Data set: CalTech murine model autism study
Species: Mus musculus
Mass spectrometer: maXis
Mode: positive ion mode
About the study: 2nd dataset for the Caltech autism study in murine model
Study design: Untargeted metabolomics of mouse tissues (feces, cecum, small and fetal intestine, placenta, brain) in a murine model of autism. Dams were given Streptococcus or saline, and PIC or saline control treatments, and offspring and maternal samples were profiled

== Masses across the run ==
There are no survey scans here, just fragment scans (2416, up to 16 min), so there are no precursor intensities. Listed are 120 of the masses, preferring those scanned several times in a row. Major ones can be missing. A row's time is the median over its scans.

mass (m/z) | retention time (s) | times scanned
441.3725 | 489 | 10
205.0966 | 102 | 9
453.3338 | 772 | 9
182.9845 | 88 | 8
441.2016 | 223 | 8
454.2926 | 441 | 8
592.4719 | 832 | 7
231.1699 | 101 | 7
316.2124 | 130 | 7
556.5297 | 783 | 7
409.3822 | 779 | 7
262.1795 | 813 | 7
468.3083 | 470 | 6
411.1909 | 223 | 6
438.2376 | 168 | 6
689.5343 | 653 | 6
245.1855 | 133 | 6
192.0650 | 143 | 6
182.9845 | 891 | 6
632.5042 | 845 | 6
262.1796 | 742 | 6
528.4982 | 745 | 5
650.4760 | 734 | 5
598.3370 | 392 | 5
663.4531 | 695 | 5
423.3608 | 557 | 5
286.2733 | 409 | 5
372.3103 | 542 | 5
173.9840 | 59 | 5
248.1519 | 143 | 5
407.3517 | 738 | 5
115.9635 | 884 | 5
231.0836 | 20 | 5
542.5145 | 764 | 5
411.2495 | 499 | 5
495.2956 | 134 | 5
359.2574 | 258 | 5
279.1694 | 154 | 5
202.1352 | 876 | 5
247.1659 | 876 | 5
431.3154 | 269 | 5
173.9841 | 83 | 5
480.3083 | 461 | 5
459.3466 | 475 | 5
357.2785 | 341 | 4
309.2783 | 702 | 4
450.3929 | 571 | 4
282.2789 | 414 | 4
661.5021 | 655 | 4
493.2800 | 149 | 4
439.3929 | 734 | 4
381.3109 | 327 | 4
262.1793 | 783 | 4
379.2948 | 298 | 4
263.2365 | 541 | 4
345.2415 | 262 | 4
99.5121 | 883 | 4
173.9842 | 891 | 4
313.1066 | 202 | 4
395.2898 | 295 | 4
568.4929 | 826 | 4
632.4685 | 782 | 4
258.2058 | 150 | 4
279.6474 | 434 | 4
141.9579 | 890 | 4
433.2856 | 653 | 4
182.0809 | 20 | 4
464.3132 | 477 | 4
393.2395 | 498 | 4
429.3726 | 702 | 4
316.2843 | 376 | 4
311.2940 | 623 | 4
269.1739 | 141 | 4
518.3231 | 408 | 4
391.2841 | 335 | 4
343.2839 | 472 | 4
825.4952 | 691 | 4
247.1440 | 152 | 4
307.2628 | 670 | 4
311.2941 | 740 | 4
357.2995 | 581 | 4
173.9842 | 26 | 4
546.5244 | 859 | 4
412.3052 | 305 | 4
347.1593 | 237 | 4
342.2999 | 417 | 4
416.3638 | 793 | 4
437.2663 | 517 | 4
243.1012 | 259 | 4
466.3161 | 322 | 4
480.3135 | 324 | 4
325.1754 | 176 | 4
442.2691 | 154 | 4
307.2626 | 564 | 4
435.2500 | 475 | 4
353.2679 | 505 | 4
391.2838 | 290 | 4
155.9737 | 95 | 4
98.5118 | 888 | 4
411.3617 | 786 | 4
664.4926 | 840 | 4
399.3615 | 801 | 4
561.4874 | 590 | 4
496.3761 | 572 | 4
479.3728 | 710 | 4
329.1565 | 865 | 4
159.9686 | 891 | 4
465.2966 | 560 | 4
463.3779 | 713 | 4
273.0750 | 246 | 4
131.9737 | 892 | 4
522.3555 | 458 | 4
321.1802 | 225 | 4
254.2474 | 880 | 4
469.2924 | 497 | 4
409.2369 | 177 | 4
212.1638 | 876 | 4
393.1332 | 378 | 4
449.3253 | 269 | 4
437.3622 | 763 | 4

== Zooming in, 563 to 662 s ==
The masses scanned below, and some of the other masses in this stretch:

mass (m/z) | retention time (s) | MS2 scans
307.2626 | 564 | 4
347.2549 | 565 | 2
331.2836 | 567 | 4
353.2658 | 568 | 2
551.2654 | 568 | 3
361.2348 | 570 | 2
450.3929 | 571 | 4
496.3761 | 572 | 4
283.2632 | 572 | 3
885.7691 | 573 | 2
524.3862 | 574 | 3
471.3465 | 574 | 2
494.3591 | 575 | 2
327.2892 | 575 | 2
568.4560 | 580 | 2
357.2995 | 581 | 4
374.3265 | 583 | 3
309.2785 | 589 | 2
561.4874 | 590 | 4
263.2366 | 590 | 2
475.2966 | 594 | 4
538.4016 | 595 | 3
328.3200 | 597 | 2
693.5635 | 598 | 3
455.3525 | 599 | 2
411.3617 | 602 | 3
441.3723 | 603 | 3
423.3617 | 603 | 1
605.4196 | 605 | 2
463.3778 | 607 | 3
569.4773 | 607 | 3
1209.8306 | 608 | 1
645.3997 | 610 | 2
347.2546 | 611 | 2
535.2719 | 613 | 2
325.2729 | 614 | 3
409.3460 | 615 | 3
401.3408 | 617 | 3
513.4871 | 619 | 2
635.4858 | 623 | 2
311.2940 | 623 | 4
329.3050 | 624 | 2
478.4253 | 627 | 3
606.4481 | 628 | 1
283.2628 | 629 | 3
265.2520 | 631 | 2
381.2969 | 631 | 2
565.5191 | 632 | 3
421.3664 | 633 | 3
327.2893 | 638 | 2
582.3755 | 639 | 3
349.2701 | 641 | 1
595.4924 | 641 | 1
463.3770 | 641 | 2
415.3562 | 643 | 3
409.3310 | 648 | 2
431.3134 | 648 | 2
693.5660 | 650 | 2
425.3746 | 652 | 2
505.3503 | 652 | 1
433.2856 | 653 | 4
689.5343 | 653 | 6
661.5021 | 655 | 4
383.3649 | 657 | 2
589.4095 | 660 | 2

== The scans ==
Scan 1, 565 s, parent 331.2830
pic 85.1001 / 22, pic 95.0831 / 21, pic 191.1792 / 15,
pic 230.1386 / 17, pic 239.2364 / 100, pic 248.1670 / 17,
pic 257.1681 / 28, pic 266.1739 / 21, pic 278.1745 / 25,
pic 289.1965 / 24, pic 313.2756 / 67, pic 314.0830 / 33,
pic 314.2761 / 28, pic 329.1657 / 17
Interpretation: Likely the lipid MG 16:0 (C19H38O4, [M+H]+). Some main peaks are unassigned, so the spectrum may be mixed.

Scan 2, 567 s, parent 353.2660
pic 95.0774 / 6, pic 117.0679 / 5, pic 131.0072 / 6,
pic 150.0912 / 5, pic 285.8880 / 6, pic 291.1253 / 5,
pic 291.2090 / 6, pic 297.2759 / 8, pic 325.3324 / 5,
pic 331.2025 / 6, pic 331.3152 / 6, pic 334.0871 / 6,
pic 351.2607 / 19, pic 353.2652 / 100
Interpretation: Elutes with scan 1, and together they fit one molecule, C19H38O4, as [M+H]+ there and [M+Na]+ here. The ion is then C19H38NaO4+.

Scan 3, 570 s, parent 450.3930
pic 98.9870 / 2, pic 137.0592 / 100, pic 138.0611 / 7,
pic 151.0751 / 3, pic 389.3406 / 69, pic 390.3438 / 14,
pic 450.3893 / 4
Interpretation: Ranked ion formulas (unconfirmed): C28H52NO3+, score 0.88. If right, neutral C28H51NO3, [M+H]+. Assuming C28H52NO3+: fragment formulas: 389.3406 C26H45O2+, 137.0592 C8H9O2+.

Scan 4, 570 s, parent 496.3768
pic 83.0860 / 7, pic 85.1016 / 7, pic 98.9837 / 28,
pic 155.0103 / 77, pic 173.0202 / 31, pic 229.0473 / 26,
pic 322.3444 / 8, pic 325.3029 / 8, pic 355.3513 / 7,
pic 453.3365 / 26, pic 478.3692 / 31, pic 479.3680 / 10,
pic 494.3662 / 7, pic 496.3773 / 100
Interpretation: Tentative composition C25H55NO6P+. This scan alone may not settle the call.
Assigned peaks: m/z 83.0860 C6H11+; m/z 85.1016 C6H13+; m/z 98.9837 H4O4P+; m/z 155.0103 C3H8O5P+; m/z 173.0202 C3H10O6P+; m/z 496.3773 C25H55NO6P+ precursor

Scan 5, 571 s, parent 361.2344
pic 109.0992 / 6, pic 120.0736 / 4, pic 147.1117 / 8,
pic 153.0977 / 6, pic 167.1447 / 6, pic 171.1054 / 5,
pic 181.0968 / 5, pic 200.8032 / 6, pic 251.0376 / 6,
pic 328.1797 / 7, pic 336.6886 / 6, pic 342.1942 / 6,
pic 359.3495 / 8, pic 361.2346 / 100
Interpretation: Tentative composition C20H34NaO4+. Another ion of the same compound would help confirm this.

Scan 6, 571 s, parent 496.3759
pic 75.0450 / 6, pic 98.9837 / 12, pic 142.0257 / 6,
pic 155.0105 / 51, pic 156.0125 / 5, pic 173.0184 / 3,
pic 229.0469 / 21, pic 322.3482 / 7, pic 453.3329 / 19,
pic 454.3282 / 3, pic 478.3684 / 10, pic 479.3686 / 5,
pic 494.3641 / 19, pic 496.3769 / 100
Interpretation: Tentative composition C25H55NO6P+.
Assigned peaks: m/z 98.9837 H4O4P+; m/z 142.0257 C2H9NO4P+; m/z 155.0105 C3H8O5P+; m/z 453.3329 C23H50O6P+; m/z 454.3282 C22H49NO6P+; m/z 496.3769 C25H55NO6P+ precursor

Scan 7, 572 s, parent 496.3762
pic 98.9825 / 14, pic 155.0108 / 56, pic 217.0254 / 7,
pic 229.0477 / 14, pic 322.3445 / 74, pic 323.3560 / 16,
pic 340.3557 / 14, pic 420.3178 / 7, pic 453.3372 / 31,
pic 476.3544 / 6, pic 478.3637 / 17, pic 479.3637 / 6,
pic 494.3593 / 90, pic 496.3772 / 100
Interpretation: Tentative composition C25H55NO6P+. This scan alone may not settle the call.

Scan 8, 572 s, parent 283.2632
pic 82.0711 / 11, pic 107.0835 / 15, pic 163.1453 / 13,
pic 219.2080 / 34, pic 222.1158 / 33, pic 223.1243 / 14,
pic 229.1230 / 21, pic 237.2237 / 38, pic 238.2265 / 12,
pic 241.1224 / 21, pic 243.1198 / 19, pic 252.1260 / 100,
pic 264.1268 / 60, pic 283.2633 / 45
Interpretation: Tentative composition C18H35O2+. Some main peaks are unassigned, so the spectrum may be mixed.

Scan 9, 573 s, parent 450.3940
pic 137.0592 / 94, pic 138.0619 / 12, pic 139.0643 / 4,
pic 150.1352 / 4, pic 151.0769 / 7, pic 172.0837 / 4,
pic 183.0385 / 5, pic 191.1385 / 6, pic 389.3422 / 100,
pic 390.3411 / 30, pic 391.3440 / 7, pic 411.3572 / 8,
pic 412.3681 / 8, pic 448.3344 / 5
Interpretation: Ranked ion formulas (unconfirmed): C28H52NO3+, score 0.45.

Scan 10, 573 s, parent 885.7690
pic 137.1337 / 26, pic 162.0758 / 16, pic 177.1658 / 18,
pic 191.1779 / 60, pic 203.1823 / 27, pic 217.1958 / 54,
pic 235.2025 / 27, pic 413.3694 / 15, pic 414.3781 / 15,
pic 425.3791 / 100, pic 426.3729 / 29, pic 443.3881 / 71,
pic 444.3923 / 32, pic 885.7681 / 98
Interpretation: Composition C60H101O4+; not identified further.

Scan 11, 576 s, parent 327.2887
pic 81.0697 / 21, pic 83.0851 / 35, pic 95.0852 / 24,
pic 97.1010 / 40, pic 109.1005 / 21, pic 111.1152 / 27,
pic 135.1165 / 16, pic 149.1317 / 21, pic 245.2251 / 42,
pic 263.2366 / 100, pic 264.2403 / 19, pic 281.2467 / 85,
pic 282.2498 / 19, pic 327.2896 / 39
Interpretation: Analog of FA 18:2 ethyl ester; mass difference +18.0106, +H2O. That gives C20H39O3+. Suggests water added: a hydrated form, or a less dehydrated ion of the same compound. The scaffold is a hypothesis.
Assigned peaks: m/z 81.0697 C6H9+; m/z 83.0851 C6H11+; m/z 95.0852 C7H11+; m/z 97.1010 C7H13+; m/z 109.1005 C8H13+; m/z 135.1165 C10H15+; m/z 149.1317 C11H17+; m/z 245.2251 C18H29+; m/z 263.2366 C18H31O+; m/z 281.2467 C18H33O2+; m/z 327.2896 C20H39O3+ precursor

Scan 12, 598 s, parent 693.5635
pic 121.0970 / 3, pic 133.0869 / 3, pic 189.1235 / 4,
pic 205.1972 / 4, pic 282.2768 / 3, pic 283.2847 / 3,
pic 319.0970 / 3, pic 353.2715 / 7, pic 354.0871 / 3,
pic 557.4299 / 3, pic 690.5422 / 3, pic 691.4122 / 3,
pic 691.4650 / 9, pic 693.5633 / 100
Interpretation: Low-mass fragments fit 121.0970 C4H13N2O2+.

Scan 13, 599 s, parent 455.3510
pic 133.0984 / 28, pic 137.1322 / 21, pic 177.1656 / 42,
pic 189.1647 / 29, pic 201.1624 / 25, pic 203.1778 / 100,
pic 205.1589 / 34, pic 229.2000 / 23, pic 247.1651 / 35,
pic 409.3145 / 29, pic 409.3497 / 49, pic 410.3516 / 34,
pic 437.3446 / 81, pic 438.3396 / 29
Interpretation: Low-mass fragments fit 137.1322 C10H17+.

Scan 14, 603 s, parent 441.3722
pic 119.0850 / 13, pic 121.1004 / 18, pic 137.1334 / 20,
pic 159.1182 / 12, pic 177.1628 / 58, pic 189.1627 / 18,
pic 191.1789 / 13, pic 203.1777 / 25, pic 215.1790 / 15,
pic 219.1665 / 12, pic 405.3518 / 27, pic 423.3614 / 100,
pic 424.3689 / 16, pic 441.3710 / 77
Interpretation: Composition C30H49O2+; not identified further. Class: Prenol lipids.
Assigned peaks: m/z 119.0850 C9H11+; m/z 121.1004 C9H13+; m/z 177.1628 C13H21+; m/z 189.1627 C14H21+; m/z 191.1789 C14H23+; m/z 215.1790 C16H23+; m/z 405.3518 C30H45+; m/z 423.3614 C30H47O+; m/z 424.3689 C30H48O+•; m/z 441.3710 C30H49O2+ precursor

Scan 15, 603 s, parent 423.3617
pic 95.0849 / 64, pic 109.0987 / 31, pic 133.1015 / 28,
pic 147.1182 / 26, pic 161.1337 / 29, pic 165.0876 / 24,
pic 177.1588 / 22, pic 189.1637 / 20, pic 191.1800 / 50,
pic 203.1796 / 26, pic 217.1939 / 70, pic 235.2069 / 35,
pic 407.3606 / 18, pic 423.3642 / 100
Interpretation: Low-mass fragments fit 133.1015 C10H13+, 95.0849 C7H11+.

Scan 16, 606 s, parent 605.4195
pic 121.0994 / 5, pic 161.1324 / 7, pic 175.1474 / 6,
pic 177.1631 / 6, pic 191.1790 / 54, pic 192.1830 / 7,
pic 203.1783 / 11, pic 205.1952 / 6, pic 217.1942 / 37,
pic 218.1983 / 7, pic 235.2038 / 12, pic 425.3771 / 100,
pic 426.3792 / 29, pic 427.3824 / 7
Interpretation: Ion C39H57O5+, likely [M+H]+ of C39H56O5; structure open.
Assigned peaks: m/z 161.1324 C12H17+; m/z 175.1474 C13H19+; m/z 177.1631 C13H21+; m/z 191.1790 C14H23+; m/z 203.1783 C15H23+; m/z 205.1952 C15H25+; m/z 217.1942 C16H25+; m/z 425.3771 C30H49O+

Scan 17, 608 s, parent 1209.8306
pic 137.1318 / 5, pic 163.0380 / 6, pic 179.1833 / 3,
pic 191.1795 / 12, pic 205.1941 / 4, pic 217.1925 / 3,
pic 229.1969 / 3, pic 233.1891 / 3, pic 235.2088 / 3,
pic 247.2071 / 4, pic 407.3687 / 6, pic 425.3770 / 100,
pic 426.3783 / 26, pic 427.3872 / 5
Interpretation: Elutes with scan 16, and together they fit one molecule, C39H56O5, as [M+H]+ there and [2M+H]+ here. So this ion is probably C78H113O10+.
Assigned peaks: m/z 137.1318 C10H17+; m/z 163.0380 C9H7O3+; m/z 191.1795 C14H23+; m/z 425.3770 C30H49O+

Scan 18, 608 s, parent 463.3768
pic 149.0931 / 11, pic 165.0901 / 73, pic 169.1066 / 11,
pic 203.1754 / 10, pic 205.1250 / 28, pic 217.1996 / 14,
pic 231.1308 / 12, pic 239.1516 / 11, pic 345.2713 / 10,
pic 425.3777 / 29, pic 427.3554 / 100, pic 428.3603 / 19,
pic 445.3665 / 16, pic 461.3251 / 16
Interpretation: Composition C29H51O4+; not identified further.
Assigned peaks: m/z 165.0901 C10H13O2+; m/z 427.3554 C29H47O2+; m/z 445.3665 C29H49O3+

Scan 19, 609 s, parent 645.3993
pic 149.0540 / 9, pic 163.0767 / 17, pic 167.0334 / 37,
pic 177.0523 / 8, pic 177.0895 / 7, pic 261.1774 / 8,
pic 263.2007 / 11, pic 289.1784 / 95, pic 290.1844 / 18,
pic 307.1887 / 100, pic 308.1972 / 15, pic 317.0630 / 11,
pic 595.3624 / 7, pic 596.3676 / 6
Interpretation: Tentative composition C37H57O9+.
Assigned peaks: m/z 167.0334 C8H7O4+; m/z 263.2007 C17H27O2+; m/z 289.1784 C18H25O3+; m/z 307.1887 C18H27O4+; m/z 308.1972 C18H28O4+•; m/z 595.3624 C36H51O7+

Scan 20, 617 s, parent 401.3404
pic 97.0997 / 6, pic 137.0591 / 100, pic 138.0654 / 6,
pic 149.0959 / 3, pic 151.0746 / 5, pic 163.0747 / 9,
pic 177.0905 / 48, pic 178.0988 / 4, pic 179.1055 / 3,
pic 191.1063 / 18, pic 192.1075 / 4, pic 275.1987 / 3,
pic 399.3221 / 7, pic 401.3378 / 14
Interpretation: Composition C27H45O2+; not identified further.
Assigned peaks: m/z 137.0591 C8H9O2+; m/z 151.0746 C9H11O2+; m/z 163.0747 C10H11O2+; m/z 177.0905 C11H13O2+; m/z 191.1063 C12H15O2+; m/z 401.3378 C27H45O2+ precursor

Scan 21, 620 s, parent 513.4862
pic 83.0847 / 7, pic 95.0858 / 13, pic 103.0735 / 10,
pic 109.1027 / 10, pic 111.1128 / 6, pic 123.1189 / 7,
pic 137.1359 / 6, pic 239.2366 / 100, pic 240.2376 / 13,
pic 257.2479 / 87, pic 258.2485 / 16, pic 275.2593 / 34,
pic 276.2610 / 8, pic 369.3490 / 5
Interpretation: Composition C32H65O4+; not identified further. This scan alone may not settle the call.
Assigned peaks: m/z 83.0847 C6H11+; m/z 95.0858 C7H11+; m/z 239.2366 C16H31O+; m/z 257.2479 C16H33O2+

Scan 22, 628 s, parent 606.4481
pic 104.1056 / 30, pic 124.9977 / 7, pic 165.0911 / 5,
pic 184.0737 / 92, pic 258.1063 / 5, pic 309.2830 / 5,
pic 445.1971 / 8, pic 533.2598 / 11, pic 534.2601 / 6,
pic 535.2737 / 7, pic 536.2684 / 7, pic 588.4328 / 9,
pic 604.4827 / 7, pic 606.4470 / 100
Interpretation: LPC 24:1, C32H64NO7P, [M+H]+; lysophosphatidylcholine by its class-specific fragments.
Assigned peaks: m/z 165.0911 C10H13O2+; m/z 184.0737 C5H15NO4P+; m/z 606.4470 C32H65NO7P+ precursor

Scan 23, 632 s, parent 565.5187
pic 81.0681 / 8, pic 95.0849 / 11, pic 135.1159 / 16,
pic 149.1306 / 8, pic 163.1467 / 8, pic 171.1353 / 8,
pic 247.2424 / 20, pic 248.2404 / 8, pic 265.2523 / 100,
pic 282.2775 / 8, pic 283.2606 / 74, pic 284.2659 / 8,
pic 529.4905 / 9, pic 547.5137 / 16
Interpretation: Composition C36H69O4+; not identified further. This scan alone may not settle the call.
Assigned peaks: m/z 95.0849 C7H11+; m/z 135.1159 C10H15+; m/z 247.2424 C18H31+; m/z 265.2523 C18H33O+

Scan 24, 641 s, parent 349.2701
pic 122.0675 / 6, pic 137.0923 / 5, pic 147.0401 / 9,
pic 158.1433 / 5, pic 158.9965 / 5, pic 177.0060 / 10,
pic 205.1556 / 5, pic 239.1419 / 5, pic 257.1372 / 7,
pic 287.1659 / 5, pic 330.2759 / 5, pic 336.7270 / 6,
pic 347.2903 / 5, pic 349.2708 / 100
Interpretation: Composition C20H38NaO3+; not identified further. Another ion of the same compound would help confirm this.

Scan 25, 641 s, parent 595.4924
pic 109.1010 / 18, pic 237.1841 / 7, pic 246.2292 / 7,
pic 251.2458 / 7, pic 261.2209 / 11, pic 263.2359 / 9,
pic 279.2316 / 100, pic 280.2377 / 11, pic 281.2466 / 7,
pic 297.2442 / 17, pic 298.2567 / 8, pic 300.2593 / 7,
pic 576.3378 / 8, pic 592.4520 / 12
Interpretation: Composition C36H67O6+; not identified further.
Assigned peaks: m/z 109.1010 C8H13+; m/z 237.1841 C15H25O2+; m/z 261.2209 C18H29O+; m/z 263.2359 C18H31O+; m/z 279.2316 C18H31O2+; m/z 281.2466 C18H33O2+

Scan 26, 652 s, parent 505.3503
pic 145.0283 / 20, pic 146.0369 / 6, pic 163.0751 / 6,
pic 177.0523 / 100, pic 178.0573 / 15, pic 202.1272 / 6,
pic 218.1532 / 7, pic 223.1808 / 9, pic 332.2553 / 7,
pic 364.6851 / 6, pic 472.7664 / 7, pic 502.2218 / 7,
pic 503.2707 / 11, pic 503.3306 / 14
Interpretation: Tentative composition C30H49O6+. Some main peaks are unassigned, so the spectrum may be mixed.

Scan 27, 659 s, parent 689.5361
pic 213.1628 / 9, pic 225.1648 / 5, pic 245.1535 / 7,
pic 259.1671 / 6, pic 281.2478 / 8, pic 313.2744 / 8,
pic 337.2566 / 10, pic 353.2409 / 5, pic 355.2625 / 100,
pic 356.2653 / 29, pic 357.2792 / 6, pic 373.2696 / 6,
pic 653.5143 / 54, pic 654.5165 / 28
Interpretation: Ion C42H73O7+, likely [M+H]+ of C42H72O7; structure open. Class: Steroids and steroid derivatives.
Assigned peaks: m/z 213.1628 C16H21+; m/z 245.1535 C16H21O2+; m/z 281.2478 C18H33O2+; m/z 337.2566 C17H37O6+; m/z 355.2625 C24H35O2+; m/z 357.2792 C24H37O2+; m/z 653.5143 C42H69O5+
Chance of each structure for C42H72O7 [M+H]+: CCCCCCC(O)CC=CCCCCCCCC(=O)OC1CCC2(C)C(C1)CC(O)C1C2CC(O)C2(C)C(C(C)CCC(=O)O)CCC12 (in silico) (0.11); something else (0.89)

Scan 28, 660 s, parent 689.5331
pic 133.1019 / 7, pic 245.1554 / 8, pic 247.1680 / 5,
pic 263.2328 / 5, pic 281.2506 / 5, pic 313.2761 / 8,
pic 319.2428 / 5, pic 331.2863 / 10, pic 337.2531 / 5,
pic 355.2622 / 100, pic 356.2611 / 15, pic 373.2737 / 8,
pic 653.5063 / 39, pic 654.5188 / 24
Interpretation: Tentative composition C42H73O7+. This scan alone may not settle the call.
Assigned peaks: m/z 247.1680 C16H23O2+; m/z 337.2531 C24H33O+; m/z 355.2622 C24H35O2+; m/z 373.2737 C24H37O3+; m/z 654.5188 C42H70O5+•

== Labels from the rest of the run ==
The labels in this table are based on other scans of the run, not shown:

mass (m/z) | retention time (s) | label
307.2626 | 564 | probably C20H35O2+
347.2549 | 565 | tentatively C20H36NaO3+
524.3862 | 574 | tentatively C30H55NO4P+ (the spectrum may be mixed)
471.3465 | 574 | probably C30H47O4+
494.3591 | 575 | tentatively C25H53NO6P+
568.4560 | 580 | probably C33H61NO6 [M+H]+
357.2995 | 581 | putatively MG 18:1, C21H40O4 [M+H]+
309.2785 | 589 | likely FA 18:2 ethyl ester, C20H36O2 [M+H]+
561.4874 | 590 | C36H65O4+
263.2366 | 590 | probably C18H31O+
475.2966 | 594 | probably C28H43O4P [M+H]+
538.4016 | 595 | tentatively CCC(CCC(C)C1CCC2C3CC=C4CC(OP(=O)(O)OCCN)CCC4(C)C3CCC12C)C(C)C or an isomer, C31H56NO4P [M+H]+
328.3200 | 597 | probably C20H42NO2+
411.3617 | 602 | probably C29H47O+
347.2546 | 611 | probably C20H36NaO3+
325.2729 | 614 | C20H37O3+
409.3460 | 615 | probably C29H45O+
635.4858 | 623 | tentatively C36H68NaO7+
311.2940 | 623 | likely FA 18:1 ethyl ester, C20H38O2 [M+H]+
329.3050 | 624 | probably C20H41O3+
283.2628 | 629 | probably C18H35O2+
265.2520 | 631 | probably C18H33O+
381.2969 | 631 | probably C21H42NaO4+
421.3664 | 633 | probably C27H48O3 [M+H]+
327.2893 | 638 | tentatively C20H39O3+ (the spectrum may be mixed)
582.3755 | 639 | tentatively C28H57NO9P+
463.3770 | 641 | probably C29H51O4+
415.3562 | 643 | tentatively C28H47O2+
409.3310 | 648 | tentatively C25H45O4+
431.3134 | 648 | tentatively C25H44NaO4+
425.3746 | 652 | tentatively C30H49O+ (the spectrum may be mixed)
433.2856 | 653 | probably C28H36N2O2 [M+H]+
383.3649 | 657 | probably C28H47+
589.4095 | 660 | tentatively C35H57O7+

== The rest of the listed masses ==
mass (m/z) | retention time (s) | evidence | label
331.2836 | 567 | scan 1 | likely MG 16:0, C19H38O4 [M+H]+ (the spectrum may be mixed)
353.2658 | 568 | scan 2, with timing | probably [M+Na]+ of the molecule that gives 331.2836 (likely MG 16:0)
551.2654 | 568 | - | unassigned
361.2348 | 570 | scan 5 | tentatively C20H34NaO4+
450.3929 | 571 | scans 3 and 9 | unassigned
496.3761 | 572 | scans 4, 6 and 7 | tentatively C25H55NO6P+
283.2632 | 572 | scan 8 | tentatively C18H35O2+ (the spectrum may be mixed)
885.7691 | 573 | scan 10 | probably C60H101O4+
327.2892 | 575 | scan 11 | C20H39O3+
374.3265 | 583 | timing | probably [M+NH4]+ of the molecule that gives 357.2995 (putatively MG 18:1)
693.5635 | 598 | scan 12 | unassigned
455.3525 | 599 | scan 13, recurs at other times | unassigned (perhaps background, or a peak's tail)
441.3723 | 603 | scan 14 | C30H49O2+
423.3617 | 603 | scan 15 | unassigned
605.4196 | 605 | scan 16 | probably C39H56O5 [M+H]+
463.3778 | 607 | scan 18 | C29H51O4+
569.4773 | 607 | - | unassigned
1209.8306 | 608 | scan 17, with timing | probably [2M+H]+ of the molecule that gives 605.4196 (C39H56O5)
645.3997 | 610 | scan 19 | tentatively C37H57O9+
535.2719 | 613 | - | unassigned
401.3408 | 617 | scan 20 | C27H45O2+
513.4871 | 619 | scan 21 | probably C32H65O4+
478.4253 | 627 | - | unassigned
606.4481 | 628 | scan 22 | LPC 24:1, C32H64NO7P [M+H]+
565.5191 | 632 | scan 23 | probably C36H69O4+
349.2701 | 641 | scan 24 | probably C20H38NaO3+
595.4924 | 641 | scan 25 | C36H67O6+
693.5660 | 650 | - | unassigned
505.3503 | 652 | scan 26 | tentatively C30H49O6+ (the spectrum may be mixed)
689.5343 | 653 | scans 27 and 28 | probably C42H72O7 [M+H]+
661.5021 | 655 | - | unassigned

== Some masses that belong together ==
- At 567 s, 2 masses probably come from one molecule, likely MG 16:0 (C19H38O4): 331.2836 [M+H]+ and 353.2658 [M+Na]+.
- At 581 s, 2 masses probably come from one molecule, putatively MG 18:1 (C21H40O4): 357.2995 [M+H]+ and 374.3265 [M+NH4]+.
- At 605 s, 2 masses probably come from one molecule, C39H56O5: 605.4196 [M+H]+ and 1209.8306 [2M+H]+.